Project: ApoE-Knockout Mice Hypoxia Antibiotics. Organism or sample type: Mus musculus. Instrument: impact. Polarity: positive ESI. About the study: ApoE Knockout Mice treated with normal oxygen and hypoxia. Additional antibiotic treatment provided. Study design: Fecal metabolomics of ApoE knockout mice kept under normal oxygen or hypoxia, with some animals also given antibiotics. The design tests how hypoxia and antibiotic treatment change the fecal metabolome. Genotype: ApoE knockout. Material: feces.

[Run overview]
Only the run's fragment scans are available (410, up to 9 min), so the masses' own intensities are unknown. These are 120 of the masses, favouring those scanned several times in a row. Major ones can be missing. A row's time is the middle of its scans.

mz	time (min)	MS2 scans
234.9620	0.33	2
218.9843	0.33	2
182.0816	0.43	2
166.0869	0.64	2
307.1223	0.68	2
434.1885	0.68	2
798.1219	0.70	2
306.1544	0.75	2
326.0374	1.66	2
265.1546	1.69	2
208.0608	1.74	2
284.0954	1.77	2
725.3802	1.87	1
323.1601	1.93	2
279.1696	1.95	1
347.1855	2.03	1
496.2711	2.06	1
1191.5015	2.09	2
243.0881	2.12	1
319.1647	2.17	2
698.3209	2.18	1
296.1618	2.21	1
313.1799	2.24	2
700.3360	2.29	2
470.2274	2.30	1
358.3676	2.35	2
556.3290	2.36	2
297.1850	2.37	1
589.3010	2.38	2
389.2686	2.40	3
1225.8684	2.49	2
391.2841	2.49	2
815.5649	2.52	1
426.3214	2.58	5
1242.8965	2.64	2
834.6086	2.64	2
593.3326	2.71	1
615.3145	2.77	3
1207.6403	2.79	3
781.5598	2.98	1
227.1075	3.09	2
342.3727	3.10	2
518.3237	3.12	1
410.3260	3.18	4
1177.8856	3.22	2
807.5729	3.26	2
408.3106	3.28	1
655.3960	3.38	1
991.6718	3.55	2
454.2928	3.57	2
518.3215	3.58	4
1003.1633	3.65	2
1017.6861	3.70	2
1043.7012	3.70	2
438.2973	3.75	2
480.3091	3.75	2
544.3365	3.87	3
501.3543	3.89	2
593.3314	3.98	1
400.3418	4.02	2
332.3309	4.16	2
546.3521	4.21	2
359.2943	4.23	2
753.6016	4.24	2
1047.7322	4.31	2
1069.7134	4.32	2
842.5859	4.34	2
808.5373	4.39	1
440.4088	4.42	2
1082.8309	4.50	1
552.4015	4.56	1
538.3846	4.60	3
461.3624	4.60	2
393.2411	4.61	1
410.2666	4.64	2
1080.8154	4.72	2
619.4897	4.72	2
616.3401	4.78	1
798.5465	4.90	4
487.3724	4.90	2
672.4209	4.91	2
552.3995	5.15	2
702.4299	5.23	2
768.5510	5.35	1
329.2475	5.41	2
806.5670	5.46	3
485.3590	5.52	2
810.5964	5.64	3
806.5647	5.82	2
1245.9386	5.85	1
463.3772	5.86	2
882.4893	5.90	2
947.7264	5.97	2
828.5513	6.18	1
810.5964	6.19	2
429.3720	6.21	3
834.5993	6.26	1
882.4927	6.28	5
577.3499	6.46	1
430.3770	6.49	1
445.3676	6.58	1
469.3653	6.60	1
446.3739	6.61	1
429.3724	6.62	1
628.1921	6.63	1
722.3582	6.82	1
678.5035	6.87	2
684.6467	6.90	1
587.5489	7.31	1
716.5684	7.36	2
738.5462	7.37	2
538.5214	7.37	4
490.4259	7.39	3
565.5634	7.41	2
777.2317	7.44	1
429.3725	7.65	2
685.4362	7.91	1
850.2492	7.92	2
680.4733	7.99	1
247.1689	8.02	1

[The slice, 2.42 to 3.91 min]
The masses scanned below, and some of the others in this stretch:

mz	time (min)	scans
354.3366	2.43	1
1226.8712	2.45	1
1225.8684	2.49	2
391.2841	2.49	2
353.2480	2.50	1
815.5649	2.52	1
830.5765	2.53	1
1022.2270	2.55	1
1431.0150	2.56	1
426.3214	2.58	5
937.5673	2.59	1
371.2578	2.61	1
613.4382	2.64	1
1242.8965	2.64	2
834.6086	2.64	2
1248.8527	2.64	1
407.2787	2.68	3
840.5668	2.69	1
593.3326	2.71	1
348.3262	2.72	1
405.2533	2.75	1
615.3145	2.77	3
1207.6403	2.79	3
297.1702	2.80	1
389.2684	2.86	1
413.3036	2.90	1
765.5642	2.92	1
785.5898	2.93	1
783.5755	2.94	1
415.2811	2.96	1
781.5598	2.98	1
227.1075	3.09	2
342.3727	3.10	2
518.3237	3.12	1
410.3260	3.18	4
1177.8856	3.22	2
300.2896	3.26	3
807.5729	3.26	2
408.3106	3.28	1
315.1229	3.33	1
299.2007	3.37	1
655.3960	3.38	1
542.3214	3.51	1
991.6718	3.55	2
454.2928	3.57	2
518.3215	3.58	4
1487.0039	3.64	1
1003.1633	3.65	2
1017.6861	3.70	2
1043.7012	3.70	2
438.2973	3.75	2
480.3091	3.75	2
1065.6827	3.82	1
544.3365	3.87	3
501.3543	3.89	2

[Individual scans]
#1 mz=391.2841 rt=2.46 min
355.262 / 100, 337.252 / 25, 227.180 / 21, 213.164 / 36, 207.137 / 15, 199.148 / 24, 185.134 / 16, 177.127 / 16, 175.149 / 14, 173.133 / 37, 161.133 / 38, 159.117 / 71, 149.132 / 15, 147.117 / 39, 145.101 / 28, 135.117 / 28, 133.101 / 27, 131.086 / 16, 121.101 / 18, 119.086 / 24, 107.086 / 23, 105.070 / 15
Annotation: Composition C24H39O4+; not identified further. Estimated probability 1.00. Class: Steroids and steroid derivatives.
Peak assignments:
- 105.070: C8H9+
- 107.086: C8H11+
- 119.086: C9H11+
- 121.101: C9H13+
- 131.086: C10H11+
- 133.101: C10H13+
- 135.117: C10H15+
- 145.101: C11H13+
- 147.117: C11H15+
- 149.132: C11H17+
- 159.117: C12H15+
- 161.133: C12H17+
- 173.133: C13H17+
- 175.149: C13H19+
- 177.127: C12H17O+
- 185.134: C14H17+
- 199.148: C15H19+
- 207.137: C13H19O2+
- 213.164: C16H21+
- 227.180: C17H23+
- 337.252: C24H33O+ loss of 3 H2O
- 355.262: C24H35O2+ loss of 2 H2O

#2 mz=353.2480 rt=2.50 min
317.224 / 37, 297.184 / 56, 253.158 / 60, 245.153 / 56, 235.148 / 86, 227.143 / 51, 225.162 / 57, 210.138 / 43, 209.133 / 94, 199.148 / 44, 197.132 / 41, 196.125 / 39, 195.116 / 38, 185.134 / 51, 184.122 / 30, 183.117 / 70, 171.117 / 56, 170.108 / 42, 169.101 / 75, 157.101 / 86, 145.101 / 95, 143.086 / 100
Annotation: Composition C24H33O2+; not identified further. Estimated probability 1.00. Class: Steroids and steroid derivatives. May be an in-source fragment.
Peak assignments:
- 143.086: C11H11+
- 145.101: C11H13+
- 157.101: C12H13+
- 169.101: C13H13+
- 170.108: C13H14+•
- 171.117: C13H15+
- 183.117: C14H15+
- 195.116: C15H15+
- 196.125: C15H16+•
- 197.132: C15H17+
- 199.148: C15H19+
- 209.133: C16H17+
- 227.143: C16H19O+
- 235.148: C18H19+
- 245.153: C16H21O2+
- 253.158: C18H21O+
- 297.184: C20H25O2+ loss of C4H8

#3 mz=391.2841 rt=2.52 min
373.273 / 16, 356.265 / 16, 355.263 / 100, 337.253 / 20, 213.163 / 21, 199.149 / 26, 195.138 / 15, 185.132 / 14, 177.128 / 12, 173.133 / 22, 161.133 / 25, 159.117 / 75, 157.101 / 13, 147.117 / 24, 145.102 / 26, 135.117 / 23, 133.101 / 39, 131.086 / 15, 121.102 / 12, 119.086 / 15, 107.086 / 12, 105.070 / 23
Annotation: Composition C24H39O4+; not identified further. Estimated probability 1.00. Class: Steroids and steroid derivatives.
Peak assignments:
- 105.070: C8H9+
- 107.086: C8H11+
- 119.086: C9H11+
- 121.102: C9H13+
- 131.086: C10H11+
- 133.101: C10H13+
- 135.117: C10H15+
- 145.102: C11H13+
- 147.117: C11H15+
- 157.101: C12H13+
- 159.117: C12H15+
- 161.133: C12H17+
- 173.133: C13H17+
- 177.128: C12H17O+
- 185.132: C14H17+
- 195.138: C12H19O2+
- 199.149: C15H19+
- 213.163: C16H21+
- 337.253: C24H33O+ loss of 3 H2O
- 355.263: C24H35O2+ loss of 2 H2O
- 373.273: C24H37O3+ loss of H2O

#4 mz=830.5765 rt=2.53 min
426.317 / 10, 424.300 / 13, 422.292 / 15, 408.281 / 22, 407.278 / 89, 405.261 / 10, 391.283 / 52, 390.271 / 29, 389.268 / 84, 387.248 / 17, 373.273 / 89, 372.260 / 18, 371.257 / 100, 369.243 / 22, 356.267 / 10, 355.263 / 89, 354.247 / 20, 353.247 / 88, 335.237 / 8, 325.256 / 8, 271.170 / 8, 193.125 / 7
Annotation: Tentative composition C48H80NO10+. This ion alone may not settle the call. Estimated probability 0.83.
Peak assignments:
- 271.170: C18H23O2+
- 335.237: C24H31O+
- 353.247: C24H33O2+
- 355.263: C24H35O2+
- 369.243: C24H33O3+
- 371.257: C24H35O3+
- 373.273: C24H37O3+
- 389.268: C24H37O4+
- 391.283: C24H39O4+
- 407.278: C24H39O5+
- 422.292: C24H40NO5+
- 424.300: C31H38N+
- 426.317: C31H40N+

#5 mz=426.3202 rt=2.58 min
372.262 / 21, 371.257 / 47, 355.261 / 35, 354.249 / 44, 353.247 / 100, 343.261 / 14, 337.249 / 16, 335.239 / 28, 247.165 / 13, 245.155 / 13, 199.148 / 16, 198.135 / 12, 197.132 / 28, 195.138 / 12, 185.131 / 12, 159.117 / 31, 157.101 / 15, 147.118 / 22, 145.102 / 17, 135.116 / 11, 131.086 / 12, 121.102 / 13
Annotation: Composition C24H44NO5+; not identified further. This scan alone may not settle the call.

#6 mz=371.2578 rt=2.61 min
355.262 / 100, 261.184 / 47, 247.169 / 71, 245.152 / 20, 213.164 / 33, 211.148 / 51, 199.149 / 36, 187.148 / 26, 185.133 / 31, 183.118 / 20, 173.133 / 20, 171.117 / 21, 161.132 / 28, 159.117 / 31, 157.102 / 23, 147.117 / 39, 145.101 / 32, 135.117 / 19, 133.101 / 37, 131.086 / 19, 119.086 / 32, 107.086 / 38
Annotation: Composition C24H35O3+; not identified further. Estimated probability 1.00. Class: Steroids and steroid derivatives.
Peak assignments:
- 107.086: C8H11+
- 119.086: C9H11+
- 131.086: C10H11+
- 133.101: C10H13+
- 135.117: C10H15+
- 145.101: C11H13+
- 147.117: C11H15+
- 159.117: C12H15+
- 161.132: C12H17+
- 171.117: C13H15+
- 173.133: C13H17+
- 183.118: C14H15+
- 185.133: C14H17+
- 187.148: C14H19+
- 199.149: C15H19+
- 211.148: C16H19+
- 213.164: C16H21+
- 245.152: C16H21O2+
- 247.169: C16H23O2+
- 261.184: C17H25O2+

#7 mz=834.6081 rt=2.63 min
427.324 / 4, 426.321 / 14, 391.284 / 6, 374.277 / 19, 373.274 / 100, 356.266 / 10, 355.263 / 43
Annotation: Composition C48H84NO10+; not identified further. Estimated probability 0.97. Class: Steroids and steroid derivatives.
Peak assignments:
- 355.263: C24H35O2+
- 373.274: C24H37O3+
- 391.284: C24H39O4+
- 426.321: C24H44NO5+

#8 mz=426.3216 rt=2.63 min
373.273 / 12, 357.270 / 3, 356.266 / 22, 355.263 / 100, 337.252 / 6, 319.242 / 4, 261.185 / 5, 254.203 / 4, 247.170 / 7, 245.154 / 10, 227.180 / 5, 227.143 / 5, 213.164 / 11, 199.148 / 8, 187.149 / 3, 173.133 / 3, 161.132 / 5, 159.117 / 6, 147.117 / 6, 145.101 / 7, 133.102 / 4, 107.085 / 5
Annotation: C24H40O5, [M+NH4]+: cholic acid or an isomer (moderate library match). CC(CCC(=O)O)C1CCC2C3C(O)CC4CC(O)CCC4(C)C3CC(O)C12C.
Peak assignments:
- 107.085: C8H11+
- 133.102: C10H13+
- 145.101: C11H13+
- 147.117: C11H15+
- 159.117: C12H15+
- 161.132: C12H17+
- 173.133: C13H17+
- 187.149: C14H19+
- 199.148: C15H19+
- 213.164: C16H21+
- 227.143: C16H19O+
- 227.180: C17H23+
- 337.252: C24H33O+
- 355.263: C24H35O2+
- 373.273: C24H37O3+ loss of 2 H2O + NH3

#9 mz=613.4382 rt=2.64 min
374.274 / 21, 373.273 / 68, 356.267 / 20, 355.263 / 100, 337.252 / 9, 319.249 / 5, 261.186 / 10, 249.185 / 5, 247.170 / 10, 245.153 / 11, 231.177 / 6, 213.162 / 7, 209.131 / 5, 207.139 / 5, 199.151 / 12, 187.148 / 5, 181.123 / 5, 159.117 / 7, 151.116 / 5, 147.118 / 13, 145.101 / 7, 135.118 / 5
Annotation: Small ions: 159.117 C12H15+, 145.101 C11H13+. No formula scored well. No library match.

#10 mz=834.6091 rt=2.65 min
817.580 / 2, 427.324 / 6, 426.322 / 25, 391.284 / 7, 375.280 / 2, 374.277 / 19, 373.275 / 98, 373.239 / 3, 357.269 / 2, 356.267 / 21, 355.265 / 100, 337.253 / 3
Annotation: Comes out with scan 8, and together they fit one molecule, C24H40O5, as [M+NH4]+ there and [2M+NH4]+ here. That would make the ion C48H84NO10+.
Peak assignments:
- 355.265: C24H35O2+
- 373.275: C24H37O3+
- 391.284: C24H39O4+
- 426.322: C24H44NO5+

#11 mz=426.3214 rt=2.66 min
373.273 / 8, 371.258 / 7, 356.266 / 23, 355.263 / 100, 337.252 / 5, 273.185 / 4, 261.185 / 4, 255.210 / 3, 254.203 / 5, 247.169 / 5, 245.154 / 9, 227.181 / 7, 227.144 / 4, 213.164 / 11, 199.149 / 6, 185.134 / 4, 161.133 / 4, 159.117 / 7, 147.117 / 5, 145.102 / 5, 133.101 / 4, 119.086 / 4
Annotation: Formula C24H40O5, ion [M+NH4]+. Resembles cholic acid (CC(CCC(=O)O)C1CCC2C3C(O)CC4CC(O)CCC4(C)C3CC(O)C12C) but not peak for peak; possibly an isomer.
Peak assignments:
- 119.086: C9H11+
- 133.101: C10H13+
- 145.102: C11H13+
- 147.117: C11H15+
- 159.117: C12H15+
- 161.133: C12H17+
- 185.134: C14H17+
- 199.149: C15H19+
- 213.164: C16H21+
- 227.144: C16H19O+
- 227.181: C17H23+
- 337.252: C24H33O+
- 355.263: C24H35O2+

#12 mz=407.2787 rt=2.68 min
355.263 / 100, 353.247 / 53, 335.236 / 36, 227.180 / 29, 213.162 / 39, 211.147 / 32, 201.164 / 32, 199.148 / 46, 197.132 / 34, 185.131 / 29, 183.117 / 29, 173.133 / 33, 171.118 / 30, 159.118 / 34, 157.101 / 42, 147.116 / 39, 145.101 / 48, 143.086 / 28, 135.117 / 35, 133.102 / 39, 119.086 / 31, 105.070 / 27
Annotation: Composition C24H39O5+; not identified further. Estimated probability 1.00. Class: Steroids and steroid derivatives.
Peak assignments:
- 105.070: C8H9+
- 119.086: C9H11+
- 133.102: C10H13+
- 135.117: C10H15+
- 143.086: C11H11+
- 145.101: C11H13+
- 147.116: C11H15+
- 157.101: C12H13+
- 173.133: C13H17+
- 183.117: C14H15+
- 197.132: C15H17+
- 199.148: C15H19+
- 201.164: C15H21+
- 227.180: C17H23+
- 335.236: C24H31O+
- 353.247: C24H33O2+ loss of 3 H2O

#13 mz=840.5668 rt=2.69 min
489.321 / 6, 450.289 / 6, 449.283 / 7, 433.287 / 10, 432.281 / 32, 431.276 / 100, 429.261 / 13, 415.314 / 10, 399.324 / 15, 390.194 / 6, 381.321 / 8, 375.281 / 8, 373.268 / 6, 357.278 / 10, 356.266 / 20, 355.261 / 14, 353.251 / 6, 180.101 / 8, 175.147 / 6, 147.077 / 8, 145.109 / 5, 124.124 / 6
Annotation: Composition C48H80NaO10+; not identified further. The selected precursor is its M+1 isotope peak. Estimated probability 0.98.

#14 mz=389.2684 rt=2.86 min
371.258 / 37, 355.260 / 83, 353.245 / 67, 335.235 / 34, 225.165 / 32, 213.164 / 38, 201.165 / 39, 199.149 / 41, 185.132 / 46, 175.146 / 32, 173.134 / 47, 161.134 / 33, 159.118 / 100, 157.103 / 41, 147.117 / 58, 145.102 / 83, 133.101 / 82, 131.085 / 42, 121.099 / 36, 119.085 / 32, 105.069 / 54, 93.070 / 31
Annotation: Composition C24H37O4+; not identified further. Estimated probability 0.99.
Peak assignments:
- 93.070: C7H9+
- 105.069: C8H9+
- 131.085: C10H11+
- 133.101: C10H13+
- 145.102: C11H13+
- 147.117: C11H15+
- 159.118: C12H15+
- 161.134: C12H17+
- 185.132: C14H17+
- 199.149: C15H19+
- 201.165: C15H21+
- 213.164: C16H21+
- 225.165: C17H21+
- 371.258: C24H35O3+ loss of H2O

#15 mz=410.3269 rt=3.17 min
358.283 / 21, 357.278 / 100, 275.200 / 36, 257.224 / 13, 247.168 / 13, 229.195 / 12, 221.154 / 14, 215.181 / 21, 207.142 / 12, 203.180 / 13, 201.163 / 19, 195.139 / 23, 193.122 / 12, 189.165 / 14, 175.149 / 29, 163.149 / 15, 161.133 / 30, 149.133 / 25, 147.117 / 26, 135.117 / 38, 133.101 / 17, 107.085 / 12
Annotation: Formula C24H40O4, ion [M+NH4]+. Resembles Deoxycholic acid (C(CC(C)C1CCC2C3CCC4CC(O)CCC4(C)C3CC(O)C12C)C(=O)O) but not peak for peak; possibly an isomer. Could also be ChenoDeoxyCholic acid (CC(CCC(=O)O)C1CCC2C3C(O)CC4CC(O)CCC4(C)C3CCC12C). Belongs to Lipids and lipid-like molecules > Steroids and steroid derivatives.
Peak assignments:
- 107.085: C8H11+
- 133.101: C10H13+
- 135.117: C10H15+
- 147.117: C11H15+
- 149.133: C11H17+
- 161.133: C12H17+
- 163.149: C12H19+
- 175.149: C13H19+
- 189.165: C14H21+
- 195.139: C12H19O2+
- 201.163: C15H21+
- 203.180: C15H23+
- 215.181: C16H23+
- 221.154: C14H21O2+
- 357.278: C24H37O2+ loss of 2 H2O + NH3

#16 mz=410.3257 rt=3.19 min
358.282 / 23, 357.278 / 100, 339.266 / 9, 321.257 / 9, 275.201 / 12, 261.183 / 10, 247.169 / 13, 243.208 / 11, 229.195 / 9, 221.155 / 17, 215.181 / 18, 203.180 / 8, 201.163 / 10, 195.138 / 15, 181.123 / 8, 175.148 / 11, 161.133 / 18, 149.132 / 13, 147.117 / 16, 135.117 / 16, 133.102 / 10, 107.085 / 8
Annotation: [M+NH4]+ of C24H40O4. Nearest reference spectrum Deoxycholic acid, CC(CCC(=O)O)C1CCC2C3CCC4CC(O)CCC4(C)C3CC(O)C12C; the fit is partial, so an isomer is as likely. The isomer ChenoDeoxyCholic acid (CC(CCC(=O)O)C1CCC2C3C(O)CC4CC(O)CCC4(C)C3CCC12C) fits about as well.
Peak assignments:
- 107.085: C8H11+
- 133.102: C10H13+
- 135.117: C10H15+
- 147.117: C11H15+
- 149.132: C11H17+
- 161.133: C12H17+
- 175.148: C13H19+
- 181.123: C11H17O2+
- 195.138: C12H19O2+
- 201.163: C15H21+
- 215.181: C16H23+
- 221.155: C14H21O2+
- 321.257: C24H33+
- 357.278: C24H37O2+ loss of 2 H2O + NH3

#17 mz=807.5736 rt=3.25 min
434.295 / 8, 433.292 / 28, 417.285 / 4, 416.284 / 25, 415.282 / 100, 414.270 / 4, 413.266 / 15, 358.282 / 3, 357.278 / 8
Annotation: Appears at about the same time as scan 15, and the two masses fit one molecule, C24H40O4, as [M+NH4]+ there and [2M+Na]+ here. That would make the ion C48H80NaO8+.
Peak assignments:
- 413.266: C24H38NaO4+
- 415.282: C24H40NaO4+
- 433.292: C24H42NaO5+

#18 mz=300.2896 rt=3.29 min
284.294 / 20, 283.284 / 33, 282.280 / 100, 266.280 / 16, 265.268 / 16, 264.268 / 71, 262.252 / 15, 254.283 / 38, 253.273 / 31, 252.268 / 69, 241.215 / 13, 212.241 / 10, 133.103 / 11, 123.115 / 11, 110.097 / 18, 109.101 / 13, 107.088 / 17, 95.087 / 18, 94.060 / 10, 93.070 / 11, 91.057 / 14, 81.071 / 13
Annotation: Tentative: SPB 18:1;O2 (C18H37NO2, [M+H]+).
Peak assignments:
- 93.070: C7H9+
- 109.101: C8H13+
- 110.097: C7H12N+
- 252.268: C17H34N+ loss of CH4O2
- 254.283: C17H36N+ loss of CH2O2
- 264.268: C18H34N+ loss of 2 H2O
- 282.280: C18H36NO+ loss of H2O

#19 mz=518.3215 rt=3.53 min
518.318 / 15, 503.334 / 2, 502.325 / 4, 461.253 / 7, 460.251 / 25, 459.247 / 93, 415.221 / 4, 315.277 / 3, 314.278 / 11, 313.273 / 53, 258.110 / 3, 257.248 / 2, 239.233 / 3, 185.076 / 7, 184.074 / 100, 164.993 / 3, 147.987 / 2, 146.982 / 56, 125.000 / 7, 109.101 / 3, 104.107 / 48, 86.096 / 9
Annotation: Composition C24H50NNaO7P+; not identified further. Estimated probability 1.00. Class: Glycerophospholipids.
Peak assignments:
- 86.096: C5H12N+
- 104.107: C5H14NO+
- 146.982: C2H5NaO4P+
- 313.273: C19H37O3+
- 415.221: C19H37NaO6P+
- 459.247: C21H41NaO7P+ loss of C3H9N
- 518.318: C24H50NNaO7P+ precursor

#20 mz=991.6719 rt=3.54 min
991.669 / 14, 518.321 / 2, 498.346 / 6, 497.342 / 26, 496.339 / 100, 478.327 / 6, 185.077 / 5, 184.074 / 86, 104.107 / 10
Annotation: Composition C48H101N2O14P2+; not identified further. Estimated probability 0.98. Class: Glycerophospholipids.
Peak assignments:
- 104.107: C5H14NO+
- 184.074: C5H15NO4P+
- 478.327: C24H49NO6P+
- 496.339: C24H51NO7P+
- 991.669: C48H101N2O14P2+ precursor

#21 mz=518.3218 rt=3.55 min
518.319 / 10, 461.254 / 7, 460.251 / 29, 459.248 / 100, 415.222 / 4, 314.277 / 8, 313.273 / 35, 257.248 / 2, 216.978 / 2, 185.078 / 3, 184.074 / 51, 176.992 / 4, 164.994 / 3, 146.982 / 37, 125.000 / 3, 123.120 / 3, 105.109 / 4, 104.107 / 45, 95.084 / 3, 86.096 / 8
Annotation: Level 3: C24H50NO7P | [M+Na]+ | LPC 16:0 or isomer. The spectrum gives chain length, not branching or attachment site.
Peak assignments:
- 86.096: C5H12N+
- 104.107: C5H14NO+
- 146.982: C2H5NaO4P+
- 176.992: C3H7NaO5P+
- 313.273: C19H37O3+
- 415.222: C19H37NaO6P+
- 459.248: C21H41NaO7P+ loss of C3H9N
- 518.319: C24H50NNaO7P+ precursor

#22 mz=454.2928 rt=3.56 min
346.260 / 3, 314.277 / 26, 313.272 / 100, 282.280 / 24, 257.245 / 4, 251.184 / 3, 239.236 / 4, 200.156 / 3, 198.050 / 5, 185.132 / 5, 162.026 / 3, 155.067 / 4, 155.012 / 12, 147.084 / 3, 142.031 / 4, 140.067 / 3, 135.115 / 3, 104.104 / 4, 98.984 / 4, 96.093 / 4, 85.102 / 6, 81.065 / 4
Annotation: Lipid: LPE 16:0 (C21H44NO7P, [M+H]+).
Peak assignments:
- 85.102: C6H13+
- 185.132: C14H17+
- 282.280: C18H36NO+
- 313.272: C19H37O3+

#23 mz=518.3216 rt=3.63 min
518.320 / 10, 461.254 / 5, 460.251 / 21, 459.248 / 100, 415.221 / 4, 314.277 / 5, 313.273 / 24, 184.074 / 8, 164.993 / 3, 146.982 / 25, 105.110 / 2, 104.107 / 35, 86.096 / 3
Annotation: Tentative: LPC 16:0 (C24H50NO7P, [M+Na]+). Belongs to lysophosphatidylcholine.
Peak assignments:
- 86.096: C5H12N+
- 104.107: C5H14NO+
- 146.982: C2H5NaO4P+
- 313.273: C19H37O3+
- 415.221: C19H37NaO6P+
- 459.248: C21H41NaO7P+ loss of C3H9N
- 518.320: C24H50NNaO7P+ precursor

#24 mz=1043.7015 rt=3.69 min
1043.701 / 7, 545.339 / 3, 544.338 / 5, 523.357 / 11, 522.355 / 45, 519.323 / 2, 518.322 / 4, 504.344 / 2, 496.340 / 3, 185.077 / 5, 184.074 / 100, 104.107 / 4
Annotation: Composition C52H105N2O14P2+; not identified further. Estimated probability 0.90. Class: Glycerophospholipids.
Peak assignments:
- 104.107: C5H14NO+
- 184.074: C5H15NO4P+
- 1043.701: C52H105N2O14P2+ precursor

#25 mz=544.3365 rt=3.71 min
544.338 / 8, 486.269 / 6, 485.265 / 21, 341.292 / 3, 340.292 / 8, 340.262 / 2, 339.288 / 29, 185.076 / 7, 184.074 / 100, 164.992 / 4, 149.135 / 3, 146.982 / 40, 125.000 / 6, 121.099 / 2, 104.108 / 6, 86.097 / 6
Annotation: Composition C26H52NNaO7P+; not identified further. Estimated probability 0.95. Class: Glycerophospholipids.
Peak assignments:
- 86.097: C5H12N+
- 104.108: C5H14NO+
- 146.982: C2H5NaO4P+
- 485.265: C23H43NaO7P+ loss of C3H9N
- 544.338: C26H52NNaO7P+ precursor

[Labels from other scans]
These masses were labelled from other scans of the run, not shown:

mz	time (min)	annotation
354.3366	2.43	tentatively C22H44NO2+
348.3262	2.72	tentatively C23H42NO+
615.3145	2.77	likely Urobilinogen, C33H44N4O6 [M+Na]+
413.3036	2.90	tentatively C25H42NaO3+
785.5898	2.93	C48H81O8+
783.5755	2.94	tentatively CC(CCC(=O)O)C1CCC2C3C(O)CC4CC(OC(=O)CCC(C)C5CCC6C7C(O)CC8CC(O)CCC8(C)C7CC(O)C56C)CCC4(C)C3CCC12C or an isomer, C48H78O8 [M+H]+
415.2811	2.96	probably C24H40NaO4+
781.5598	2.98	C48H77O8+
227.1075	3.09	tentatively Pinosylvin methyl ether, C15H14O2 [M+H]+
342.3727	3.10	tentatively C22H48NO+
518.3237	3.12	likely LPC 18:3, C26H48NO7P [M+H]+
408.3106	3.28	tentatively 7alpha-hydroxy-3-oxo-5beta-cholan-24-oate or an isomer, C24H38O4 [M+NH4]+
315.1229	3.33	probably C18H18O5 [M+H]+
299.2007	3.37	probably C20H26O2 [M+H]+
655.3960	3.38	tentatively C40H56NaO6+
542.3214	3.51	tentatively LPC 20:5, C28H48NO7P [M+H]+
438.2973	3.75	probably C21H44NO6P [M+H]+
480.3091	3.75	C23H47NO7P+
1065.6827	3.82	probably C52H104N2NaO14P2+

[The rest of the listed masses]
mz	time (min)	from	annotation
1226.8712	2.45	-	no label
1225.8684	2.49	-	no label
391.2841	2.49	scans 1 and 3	C24H39O4+
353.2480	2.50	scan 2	C24H33O2+
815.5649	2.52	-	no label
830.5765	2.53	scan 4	tentatively C48H80NO10+
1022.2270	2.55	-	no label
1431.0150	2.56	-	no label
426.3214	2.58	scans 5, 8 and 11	tentatively cholic acid or an isomer, C24H40O5 [M+NH4]+
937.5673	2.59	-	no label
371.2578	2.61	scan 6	C24H35O3+
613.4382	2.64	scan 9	no label
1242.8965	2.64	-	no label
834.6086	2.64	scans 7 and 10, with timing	probably [2M+NH4]+ of the molecule that gives 426.3214 (tentatively cholic acid or an isomer)
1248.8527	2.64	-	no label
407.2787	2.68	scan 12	C24H39O5+
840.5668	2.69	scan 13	perhaps an isotope peak of C48H80NaO10+
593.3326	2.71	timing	probably [M+H]+ of the molecule that gives 615.3145 (likely Urobilinogen)
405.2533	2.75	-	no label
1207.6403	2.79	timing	probably [2M+Na]+ of the molecule that gives 615.3145 (likely Urobilinogen)
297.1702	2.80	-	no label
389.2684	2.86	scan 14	C24H37O4+
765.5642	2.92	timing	probably [M+H-H2O]+ of the molecule that gives 783.5755 (C48H78O8)
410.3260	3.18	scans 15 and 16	tentatively Deoxycholic acid or an isomer, C24H40O4 [M+NH4]+
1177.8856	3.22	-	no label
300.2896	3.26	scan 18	tentatively SPB 18:1;O2 or an isomer, C18H37NO2 [M+H]+
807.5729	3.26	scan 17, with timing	probably [2M+Na]+ of the molecule that gives 410.3260 (tentatively Deoxycholic acid or an isomer)
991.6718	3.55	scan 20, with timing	probably [2M+H]+ of the molecule that gives 518.3215 (tentatively LPC 16:0 or an isomer)
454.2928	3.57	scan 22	LPE 16:0, C21H44NO7P [M+H]+
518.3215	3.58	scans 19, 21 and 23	tentatively LPC 16:0 or an isomer, C24H50NO7P [M+Na]+
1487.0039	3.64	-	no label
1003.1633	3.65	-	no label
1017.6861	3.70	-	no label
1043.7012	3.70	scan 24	C52H105N2O14P2+
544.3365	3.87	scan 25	C26H52NNaO7P+
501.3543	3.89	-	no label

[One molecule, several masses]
- At 2.58 min, 2 masses probably come from one molecule, tentatively cholic acid or an isomer (C24H40O5): 426.3214 [M+NH4]+ and 834.6086 [2M+NH4]+.
- At 2.77 min, 3 masses probably come from one molecule, likely Urobilinogen (C33H44N4O6): 615.3145 [M+Na]+, 593.3326 [M+H]+ and 1207.6403 [2M+Na]+.
- At 2.94 min, 2 masses probably come from one molecule, tentatively CC(CCC(=O)O)C1CCC2C3C(O)CC4CC(OC(=O)CCC(C)C5CCC6C7C(O)CC8CC(O)CCC8(C)C7CC(O)C56C)CCC4(C)C3CCC12C or an isomer (C48H78O8): 783.5755 [M+H]+ and 765.5642 [M+H-H2O]+.
- At 3.18 min, 2 masses probably come from one molecule, tentatively Deoxycholic acid or an isomer (C24H40O4): 410.3260 [M+NH4]+ and 807.5729 [2M+Na]+.
- At 3.58 min, 2 masses probably come from one molecule, tentatively LPC 16:0 or an isomer (C24H50NO7P): 518.3215 [M+Na]+ and 991.6718 [2M+H]+.